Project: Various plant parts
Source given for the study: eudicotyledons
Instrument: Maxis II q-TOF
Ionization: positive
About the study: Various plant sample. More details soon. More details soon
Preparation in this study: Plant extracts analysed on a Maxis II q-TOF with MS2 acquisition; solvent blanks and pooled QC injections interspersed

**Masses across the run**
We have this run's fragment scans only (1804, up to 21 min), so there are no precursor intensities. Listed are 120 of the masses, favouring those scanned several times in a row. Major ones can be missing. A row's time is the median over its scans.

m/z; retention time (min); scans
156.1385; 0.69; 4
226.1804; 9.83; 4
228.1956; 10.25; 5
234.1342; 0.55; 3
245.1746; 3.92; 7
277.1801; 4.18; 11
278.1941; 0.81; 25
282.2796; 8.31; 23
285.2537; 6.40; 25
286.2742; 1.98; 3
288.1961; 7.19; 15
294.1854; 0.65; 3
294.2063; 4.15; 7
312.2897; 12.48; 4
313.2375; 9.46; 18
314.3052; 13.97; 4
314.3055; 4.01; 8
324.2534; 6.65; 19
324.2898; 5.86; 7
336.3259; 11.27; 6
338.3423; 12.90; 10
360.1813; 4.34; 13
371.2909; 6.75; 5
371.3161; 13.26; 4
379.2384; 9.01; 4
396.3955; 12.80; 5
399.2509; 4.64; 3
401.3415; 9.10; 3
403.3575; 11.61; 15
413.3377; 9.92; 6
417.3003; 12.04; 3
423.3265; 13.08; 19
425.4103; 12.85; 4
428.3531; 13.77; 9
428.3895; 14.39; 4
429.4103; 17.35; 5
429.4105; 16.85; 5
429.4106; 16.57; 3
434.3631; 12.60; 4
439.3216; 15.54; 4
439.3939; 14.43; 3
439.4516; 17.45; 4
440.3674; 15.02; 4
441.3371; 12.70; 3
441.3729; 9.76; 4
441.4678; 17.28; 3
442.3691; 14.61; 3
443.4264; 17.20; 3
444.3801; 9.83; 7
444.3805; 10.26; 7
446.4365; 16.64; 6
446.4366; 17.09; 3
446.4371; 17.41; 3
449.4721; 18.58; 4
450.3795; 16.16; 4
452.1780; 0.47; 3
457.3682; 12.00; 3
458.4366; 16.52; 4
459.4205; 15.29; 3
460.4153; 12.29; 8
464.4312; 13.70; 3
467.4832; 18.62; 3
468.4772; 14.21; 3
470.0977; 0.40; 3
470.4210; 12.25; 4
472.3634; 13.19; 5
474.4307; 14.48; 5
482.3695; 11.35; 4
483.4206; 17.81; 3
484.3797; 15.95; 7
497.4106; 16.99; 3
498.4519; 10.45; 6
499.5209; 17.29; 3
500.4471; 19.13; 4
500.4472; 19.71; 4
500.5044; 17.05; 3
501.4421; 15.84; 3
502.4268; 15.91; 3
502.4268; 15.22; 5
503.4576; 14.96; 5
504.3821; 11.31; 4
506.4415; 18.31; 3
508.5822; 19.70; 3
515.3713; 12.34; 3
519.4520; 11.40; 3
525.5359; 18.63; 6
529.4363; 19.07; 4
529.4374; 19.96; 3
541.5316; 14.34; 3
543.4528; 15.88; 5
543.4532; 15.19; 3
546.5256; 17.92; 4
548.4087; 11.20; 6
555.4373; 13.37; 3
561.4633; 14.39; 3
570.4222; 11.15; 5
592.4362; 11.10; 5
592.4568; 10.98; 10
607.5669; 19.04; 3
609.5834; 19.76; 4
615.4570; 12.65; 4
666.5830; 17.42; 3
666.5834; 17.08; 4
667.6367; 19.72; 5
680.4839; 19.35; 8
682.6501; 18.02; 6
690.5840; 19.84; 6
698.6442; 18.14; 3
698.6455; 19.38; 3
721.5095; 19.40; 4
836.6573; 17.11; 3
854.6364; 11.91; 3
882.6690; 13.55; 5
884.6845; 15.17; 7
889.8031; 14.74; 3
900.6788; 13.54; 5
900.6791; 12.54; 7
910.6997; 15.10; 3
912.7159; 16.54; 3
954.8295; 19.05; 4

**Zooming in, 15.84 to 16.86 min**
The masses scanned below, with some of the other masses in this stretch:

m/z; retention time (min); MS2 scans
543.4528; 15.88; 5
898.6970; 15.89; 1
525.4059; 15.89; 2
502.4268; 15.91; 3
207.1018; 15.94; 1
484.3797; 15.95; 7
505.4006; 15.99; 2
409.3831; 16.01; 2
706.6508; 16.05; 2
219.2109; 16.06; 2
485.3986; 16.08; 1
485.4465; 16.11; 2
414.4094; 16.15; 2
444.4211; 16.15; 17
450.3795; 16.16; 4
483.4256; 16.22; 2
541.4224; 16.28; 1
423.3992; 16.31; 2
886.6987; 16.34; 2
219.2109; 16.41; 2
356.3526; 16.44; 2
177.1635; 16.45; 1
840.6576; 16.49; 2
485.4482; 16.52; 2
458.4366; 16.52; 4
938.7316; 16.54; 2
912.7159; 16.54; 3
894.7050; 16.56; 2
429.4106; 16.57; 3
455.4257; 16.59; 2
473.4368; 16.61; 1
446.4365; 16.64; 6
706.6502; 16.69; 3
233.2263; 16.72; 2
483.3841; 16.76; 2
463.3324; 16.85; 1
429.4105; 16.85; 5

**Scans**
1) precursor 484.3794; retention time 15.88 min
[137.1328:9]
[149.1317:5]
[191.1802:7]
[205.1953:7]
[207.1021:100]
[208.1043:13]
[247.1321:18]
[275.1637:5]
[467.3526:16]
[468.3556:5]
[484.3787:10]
The ion is C31H50NO3+.

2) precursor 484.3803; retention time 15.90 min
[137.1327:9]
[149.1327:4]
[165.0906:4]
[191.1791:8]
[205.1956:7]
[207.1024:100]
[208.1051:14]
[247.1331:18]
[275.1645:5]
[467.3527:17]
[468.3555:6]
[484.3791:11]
Mass differences fit NH3 to 467.3527. [M+NH4]+ of C31H46O3; a weak lead is CC(=O)Oc1c(C)c(C)c2c(c1C)CCC(C)(CCC=C(C)CCC=C(C)CCC=C(C)C)O2 or something close to it.
Possible structures for C31H46O3 [M+NH4]+ (probability): CC(=O)Oc1c(C)c(C)c2c(c1C)CCC(C)(CCC=C(C)CCC=C(C)CCC=C(C)C)O2 49%; CC(=O)Oc1c(C)c(C)c(O)c(CC=C(C)CCC=C(C)CCC=C(C)CCC=C(C)C)c1C 5%; CC(C)=CCCC(C)=CCCC(C)=CCCC1(C)CCc2cc(OC(=O)C(C)C)cc(C)c2O1 3%; none of these 43%

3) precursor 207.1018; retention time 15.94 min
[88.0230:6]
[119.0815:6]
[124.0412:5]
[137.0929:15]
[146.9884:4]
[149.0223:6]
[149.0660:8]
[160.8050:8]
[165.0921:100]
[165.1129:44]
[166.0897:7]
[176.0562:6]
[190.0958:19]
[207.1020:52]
Ion C12H15O3+, likely [M+H]+ of C12H14O3; structure open.

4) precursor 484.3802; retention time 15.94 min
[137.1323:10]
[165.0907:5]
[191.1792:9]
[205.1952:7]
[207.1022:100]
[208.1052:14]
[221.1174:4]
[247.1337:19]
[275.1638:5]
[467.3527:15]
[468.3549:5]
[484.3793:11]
Mass differences fit NH3 to 467.3527. [M+NH4]+ of C31H46O3; a weak lead is CC(=O)Oc1c(C)c(C)c2c(c1C)CCC(C)(CCC=C(C)CCC=C(C)CCC=C(C)C)O2 or something close to it.
Possible structures for C31H46O3 [M+NH4]+ (probability): CC(=O)Oc1c(C)c(C)c2c(c1C)CCC(C)(CCC=C(C)CCC=C(C)CCC=C(C)C)O2 49%; CC(=O)Oc1c(C)c(C)c(O)c(CC=C(C)CCC=C(C)CCC=C(C)CCC=C(C)C)c1C 5%; CC(C)=CCCC(C)=CCCC(C)=CCCC1(C)CCc2cc(OC(=O)C(C)C)cc(C)c2O1 3%; none of these 43%

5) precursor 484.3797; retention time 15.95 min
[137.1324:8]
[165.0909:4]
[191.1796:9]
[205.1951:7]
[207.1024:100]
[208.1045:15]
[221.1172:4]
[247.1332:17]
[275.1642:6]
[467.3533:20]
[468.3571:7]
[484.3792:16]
The ion is C31H50NO3+.

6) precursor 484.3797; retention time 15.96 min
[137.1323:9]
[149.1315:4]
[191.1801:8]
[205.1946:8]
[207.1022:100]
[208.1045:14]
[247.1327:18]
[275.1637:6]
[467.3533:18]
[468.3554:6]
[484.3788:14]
Mass differences fit NH3 to 467.3533. [M+NH4]+ of C31H46O3; a weak lead is CC(=O)Oc1c(C)c(C)c2c(c1C)CCC(C)(CCC=C(C)CCC=C(C)CCC=C(C)C)O2 or something close to it.
Possible structures for C31H46O3 [M+NH4]+ (probability): CC(=O)Oc1c(C)c(C)c2c(c1C)CCC(C)(CCC=C(C)CCC=C(C)CCC=C(C)C)O2 49%; CC(=O)Oc1c(C)c(C)c(O)c(CC=C(C)CCC=C(C)CCC=C(C)CCC=C(C)C)c1C 5%; CC(C)=CCCC(C)=CCCC(C)=CCCC1(C)CCc2cc(OC(=O)C(C)C)cc(C)c2O1 3%; none of these 43%

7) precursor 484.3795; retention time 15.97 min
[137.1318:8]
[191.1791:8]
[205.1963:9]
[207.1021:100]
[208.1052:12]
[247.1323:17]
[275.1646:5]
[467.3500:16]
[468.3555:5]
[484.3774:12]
Mass differences fit NH3 to 467.3500. [M+NH4]+ of C31H46O3; a weak lead is CC(=O)Oc1c(C)c(C)c2c(c1C)CCC(C)(CCC=C(C)CCC=C(C)CCC=C(C)C)O2 or something close to it.
Possible structures for C31H46O3 [M+NH4]+ (probability): CC(=O)Oc1c(C)c(C)c2c(c1C)CCC(C)(CCC=C(C)CCC=C(C)CCC=C(C)C)O2 49%; CC(=O)Oc1c(C)c(C)c(O)c(CC=C(C)CCC=C(C)CCC=C(C)CCC=C(C)C)c1C 5%; CC(C)=CCCC(C)=CCCC(C)=CCCC1(C)CCc2cc(OC(=O)C(C)C)cc(C)c2O1 3%; none of these 43%

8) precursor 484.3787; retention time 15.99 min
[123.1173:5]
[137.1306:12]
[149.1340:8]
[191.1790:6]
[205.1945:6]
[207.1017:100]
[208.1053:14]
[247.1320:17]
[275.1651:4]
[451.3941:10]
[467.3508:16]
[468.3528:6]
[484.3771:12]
Mass differences fit NH3 to 467.3508. [M+NH4]+ of C31H46O3; a weak lead is CC(=O)Oc1c(C)c(C)c2c(c1C)CCC(C)(CCC=C(C)CCC=C(C)CCC=C(C)C)O2 or something close to it. Class: Prenol lipids.
Possible structures for C31H46O3 [M+NH4]+ (probability): CC(=O)Oc1c(C)c(C)c2c(c1C)CCC(C)(CCC=C(C)CCC=C(C)CCC=C(C)C)O2 48%; CC(=O)Oc1c(C)c(C)c(O)c(CC=C(C)CCC=C(C)CCC=C(C)CCC=C(C)C)c1C 5%; CC(C)=CCCC(C)=CCCC(C)=CCCC1(C)CCc2cc(OC(=O)C(C)C)cc(C)c2O1 3%; none of these 44%

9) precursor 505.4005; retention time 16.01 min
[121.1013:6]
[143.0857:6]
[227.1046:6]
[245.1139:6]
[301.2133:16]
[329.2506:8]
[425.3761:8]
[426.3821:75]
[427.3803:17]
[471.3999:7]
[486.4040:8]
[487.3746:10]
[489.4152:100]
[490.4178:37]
Small ions: 143.0857 C11H11+. Formula: undetermined. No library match.

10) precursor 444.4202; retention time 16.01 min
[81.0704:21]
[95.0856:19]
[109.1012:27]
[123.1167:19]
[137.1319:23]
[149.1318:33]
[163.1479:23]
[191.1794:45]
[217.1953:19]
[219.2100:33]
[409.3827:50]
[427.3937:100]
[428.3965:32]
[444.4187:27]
The ion is C30H54NO+.

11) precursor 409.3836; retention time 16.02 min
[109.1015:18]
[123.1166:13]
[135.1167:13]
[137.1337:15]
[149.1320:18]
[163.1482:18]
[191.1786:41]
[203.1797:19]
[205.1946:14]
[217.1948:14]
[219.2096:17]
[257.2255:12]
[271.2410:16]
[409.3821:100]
The ion is C30H49+.

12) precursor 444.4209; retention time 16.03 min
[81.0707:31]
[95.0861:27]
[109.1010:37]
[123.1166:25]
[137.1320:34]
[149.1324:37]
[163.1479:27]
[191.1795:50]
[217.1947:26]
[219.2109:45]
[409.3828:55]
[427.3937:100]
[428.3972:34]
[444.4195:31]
The ion is C30H54NO+.

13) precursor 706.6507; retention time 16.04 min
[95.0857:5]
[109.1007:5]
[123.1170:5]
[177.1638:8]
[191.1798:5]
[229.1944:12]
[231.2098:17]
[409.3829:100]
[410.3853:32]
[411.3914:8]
Ion C48H84NO2+, likely [M+NH4]+ of C48H80O2; structure open. Class: Prenol lipids.
Possible structures for C48H80O2 [M+NH4]+ (probability): CCCCCC=CCC=CCCCCCCCC(=O)OC1CCC2(C)C3=C(CCC2C1(C)C)C1(C)CCC(C(C)CCC=C(C)C)C1(C)CC3 36%; C=C(C)C1CCC2(C)CCC3(C)C(CCC4C5(C)CCC(OC(=O)CC=CCCCCCCCC=CCCCCC)C(C)(C)C5CCC43C)C12 10%; none of these 54%

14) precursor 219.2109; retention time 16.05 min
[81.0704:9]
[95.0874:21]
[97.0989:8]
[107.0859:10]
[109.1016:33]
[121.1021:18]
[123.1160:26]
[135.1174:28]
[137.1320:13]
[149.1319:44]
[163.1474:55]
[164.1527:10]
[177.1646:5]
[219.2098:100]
The ion is C16H27+.

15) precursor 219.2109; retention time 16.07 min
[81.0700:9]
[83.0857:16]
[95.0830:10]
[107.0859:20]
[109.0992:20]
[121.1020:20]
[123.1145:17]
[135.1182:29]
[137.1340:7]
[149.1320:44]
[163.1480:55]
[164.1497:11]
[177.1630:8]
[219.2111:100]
Mass differences fit C3H6 to 177.1630. Best ion formula, uncertain: C16H27+. A better scan would help confirm this.

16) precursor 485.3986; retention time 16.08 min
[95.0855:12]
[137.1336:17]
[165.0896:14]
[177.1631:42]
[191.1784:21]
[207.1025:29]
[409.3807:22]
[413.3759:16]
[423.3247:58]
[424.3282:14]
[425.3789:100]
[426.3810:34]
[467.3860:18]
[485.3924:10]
The ion is C32H53O3+.
Possible structures for C32H52O3 [M+H]+ (probability): C=C(C)C1CCC2(CO)CCC3(C)C(CCC4C5(C)CCC(OC(C)=O)C(C)(C)C5CCC43C)C12 14%; Cerin acetate, CC(=O)OC1CC2C(C)(CCC3C2(C)CCC2(C)C4CC(C)(C)CCC4(C)CCC32C)C(C)C1=O 7%; none of these 79%

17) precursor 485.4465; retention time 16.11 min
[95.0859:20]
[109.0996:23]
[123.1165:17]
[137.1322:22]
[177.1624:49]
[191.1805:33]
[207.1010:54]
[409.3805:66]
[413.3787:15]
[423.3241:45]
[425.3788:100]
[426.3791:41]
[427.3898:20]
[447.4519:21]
The ion is C32H57N2O+. This ion alone may not settle the call.

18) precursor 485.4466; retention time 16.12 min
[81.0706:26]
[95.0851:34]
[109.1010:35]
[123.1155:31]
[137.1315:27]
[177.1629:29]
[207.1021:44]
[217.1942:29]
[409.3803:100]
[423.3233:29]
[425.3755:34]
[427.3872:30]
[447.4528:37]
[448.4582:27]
Best ion formula, uncertain: C32H57N2O+. This ion alone may not settle the call.

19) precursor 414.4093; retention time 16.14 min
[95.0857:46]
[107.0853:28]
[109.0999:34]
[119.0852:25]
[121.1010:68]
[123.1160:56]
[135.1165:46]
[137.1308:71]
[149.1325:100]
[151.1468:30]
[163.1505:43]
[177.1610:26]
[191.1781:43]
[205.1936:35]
The ion is C29H52N+.

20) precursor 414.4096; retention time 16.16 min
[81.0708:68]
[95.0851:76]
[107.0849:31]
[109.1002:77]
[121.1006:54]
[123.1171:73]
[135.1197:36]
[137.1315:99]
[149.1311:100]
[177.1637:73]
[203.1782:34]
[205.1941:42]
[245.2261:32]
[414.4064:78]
The ion is C29H52N+.

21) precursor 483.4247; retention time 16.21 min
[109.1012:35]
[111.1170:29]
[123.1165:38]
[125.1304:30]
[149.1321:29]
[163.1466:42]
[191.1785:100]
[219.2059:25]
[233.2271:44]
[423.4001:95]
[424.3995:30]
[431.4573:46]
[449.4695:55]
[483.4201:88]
Small ions: 111.1170 C8H15+, 109.1012 C8H13+. Formula: undetermined. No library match.

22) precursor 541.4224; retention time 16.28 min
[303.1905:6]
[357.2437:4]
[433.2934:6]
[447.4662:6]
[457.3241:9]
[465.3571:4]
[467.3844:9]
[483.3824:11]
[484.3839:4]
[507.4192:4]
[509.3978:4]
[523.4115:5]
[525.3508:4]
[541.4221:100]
Mass differences fit H2O to 523.4115. Formula: undetermined. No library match.

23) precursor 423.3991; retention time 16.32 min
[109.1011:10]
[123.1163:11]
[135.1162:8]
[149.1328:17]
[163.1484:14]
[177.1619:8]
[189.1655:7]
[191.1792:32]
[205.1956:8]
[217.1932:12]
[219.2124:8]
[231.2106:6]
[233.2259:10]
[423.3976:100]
Best ion formula, uncertain: C31H51+.

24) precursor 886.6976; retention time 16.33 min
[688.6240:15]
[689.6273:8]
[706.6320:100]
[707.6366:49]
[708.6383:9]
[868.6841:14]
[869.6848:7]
Mass differences fit H2O to 868.6841, C6H12O6 to 706.6320. Probably HexCer 44:2;O5, C50H95NO11, as [M+H]+.

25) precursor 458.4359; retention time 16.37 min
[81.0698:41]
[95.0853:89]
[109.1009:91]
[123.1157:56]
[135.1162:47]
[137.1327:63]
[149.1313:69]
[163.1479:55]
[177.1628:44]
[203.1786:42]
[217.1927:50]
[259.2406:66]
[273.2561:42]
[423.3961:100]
The ion is C31H56NO+.

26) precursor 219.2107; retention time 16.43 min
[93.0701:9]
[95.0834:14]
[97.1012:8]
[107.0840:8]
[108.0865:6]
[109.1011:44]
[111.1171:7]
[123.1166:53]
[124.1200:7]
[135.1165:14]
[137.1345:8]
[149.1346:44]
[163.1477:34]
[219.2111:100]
Best ion formula, uncertain: C16H27+. A better scan would help confirm this.

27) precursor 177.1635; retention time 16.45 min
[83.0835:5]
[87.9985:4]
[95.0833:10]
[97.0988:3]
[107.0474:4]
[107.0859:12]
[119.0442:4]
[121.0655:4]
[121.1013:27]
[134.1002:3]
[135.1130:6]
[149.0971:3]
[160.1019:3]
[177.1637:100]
Best ion formula, uncertain: C13H21+.

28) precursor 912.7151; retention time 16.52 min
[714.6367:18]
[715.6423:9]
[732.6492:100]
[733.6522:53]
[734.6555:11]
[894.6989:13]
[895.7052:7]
Mass differences fit H2O to 894.6989, C6H12O6 to 732.6492. Formula: undetermined. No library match.

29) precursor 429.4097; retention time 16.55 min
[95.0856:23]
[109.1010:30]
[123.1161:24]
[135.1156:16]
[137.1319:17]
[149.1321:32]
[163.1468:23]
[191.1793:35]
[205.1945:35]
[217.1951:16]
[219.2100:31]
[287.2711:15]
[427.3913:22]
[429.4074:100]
The ion is C30H53O+.

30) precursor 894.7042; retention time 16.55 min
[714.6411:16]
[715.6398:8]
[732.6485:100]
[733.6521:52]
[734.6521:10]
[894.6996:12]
Mass differences fit C6H10O5 to 732.6485, C6H12O6 to 714.6411. Formula: undetermined. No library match.

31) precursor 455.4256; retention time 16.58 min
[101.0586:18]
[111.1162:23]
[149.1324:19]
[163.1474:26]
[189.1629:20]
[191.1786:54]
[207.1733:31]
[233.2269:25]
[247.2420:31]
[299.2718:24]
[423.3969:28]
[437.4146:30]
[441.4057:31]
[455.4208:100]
Mass differences fit H2O to 437.4146, CH4O to 423.3969. Small ions: 111.1162 C8H15+. Formula: undetermined. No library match.

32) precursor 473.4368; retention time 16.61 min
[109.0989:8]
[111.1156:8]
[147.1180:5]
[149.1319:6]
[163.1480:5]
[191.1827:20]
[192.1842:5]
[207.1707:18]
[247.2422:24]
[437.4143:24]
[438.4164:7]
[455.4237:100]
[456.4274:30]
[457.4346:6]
The ion is C32H57O2+.

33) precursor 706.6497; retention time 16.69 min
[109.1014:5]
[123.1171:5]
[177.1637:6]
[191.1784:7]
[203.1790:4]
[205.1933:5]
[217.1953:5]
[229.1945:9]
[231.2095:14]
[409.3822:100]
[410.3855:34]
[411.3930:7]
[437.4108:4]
Ion C48H84NO2+, likely [M+NH4]+ of C48H80O2; structure open.
Possible structures for C48H80O2 [M+NH4]+ (probability): CCCCCC=CCC=CCCCCCCCC(=O)OC1CCC2(C)C3=C(CCC2C1(C)C)C1(C)CCC(C(C)CCC=C(C)C)C1(C)CC3 36%; C=C(C)C1CCC2(C)CCC3(C)C(CCC4C5(C)CCC(OC(=O)CC=CCCCCCCCC=CCCCCC)C(C)(C)C5CCC43C)C12 10%; none of these 54%

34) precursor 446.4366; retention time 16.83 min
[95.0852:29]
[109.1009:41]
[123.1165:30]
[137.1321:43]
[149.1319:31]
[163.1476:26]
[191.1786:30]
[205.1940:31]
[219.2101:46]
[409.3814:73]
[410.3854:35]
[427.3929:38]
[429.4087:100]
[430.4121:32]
Ion C30H56NO+, likely [M+NH4]+ of C30H52O; structure open.

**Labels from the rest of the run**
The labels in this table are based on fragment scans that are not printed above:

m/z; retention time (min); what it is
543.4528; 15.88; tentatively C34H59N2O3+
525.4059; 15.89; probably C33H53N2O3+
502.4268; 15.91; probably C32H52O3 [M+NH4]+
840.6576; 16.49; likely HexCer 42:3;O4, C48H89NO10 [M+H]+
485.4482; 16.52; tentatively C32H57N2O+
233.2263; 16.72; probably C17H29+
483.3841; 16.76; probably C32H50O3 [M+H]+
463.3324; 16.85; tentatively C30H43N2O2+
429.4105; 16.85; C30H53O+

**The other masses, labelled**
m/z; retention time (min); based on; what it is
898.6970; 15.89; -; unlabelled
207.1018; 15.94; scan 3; probably C12H14O3 [M+H]+
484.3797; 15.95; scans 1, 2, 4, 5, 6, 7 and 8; tentatively CC(=O)Oc1c(C)c(C)c2c(c1C)CCC(C)(CCC=C(C)CCC=C(C)CCC=C(C)C)O2 or an isomer, C31H46O3 [M+NH4]+
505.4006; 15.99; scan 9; unlabelled
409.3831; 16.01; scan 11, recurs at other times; C30H49+ (perhaps background, or a peak's tail)
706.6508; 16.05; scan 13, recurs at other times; probably C48H80O2 [M+NH4]+ (perhaps background, or a peak's tail)
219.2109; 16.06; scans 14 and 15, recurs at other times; C16H27+ (perhaps background, or a peak's tail)
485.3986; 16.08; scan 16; C32H53O3+
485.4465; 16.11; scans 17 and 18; probably C32H57N2O+
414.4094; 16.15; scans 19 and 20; C29H52N+
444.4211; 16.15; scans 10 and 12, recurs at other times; C30H54NO+ (perhaps background, or a peak's tail)
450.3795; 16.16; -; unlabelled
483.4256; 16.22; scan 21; unlabelled
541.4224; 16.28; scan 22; unlabelled
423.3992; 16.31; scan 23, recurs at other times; tentatively C31H51+ (perhaps background, or a peak's tail)
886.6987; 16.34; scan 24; likely HexCer 44:2;O5, C50H95NO11 [M+H]+
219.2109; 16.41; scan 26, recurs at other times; tentatively C16H27+ (perhaps background, or a peak's tail)
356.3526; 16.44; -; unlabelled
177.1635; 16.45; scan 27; tentatively C13H21+
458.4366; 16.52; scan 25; C31H56NO+
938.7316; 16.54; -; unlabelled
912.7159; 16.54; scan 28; unlabelled
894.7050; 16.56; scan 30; unlabelled
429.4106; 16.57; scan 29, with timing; probably [M+H]+ of the molecule that gives 446.4365 (C30H52O)
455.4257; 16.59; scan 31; unlabelled
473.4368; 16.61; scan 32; C32H57O2+
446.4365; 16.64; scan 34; probably C30H52O [M+NH4]+
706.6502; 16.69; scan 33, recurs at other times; probably C48H80O2 [M+NH4]+ (perhaps background, or a peak's tail)

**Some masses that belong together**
- At 16.64 min, 2 masses probably come from one molecule, C30H52O: 446.4365 [M+NH4]+ and 429.4106 [M+H]+.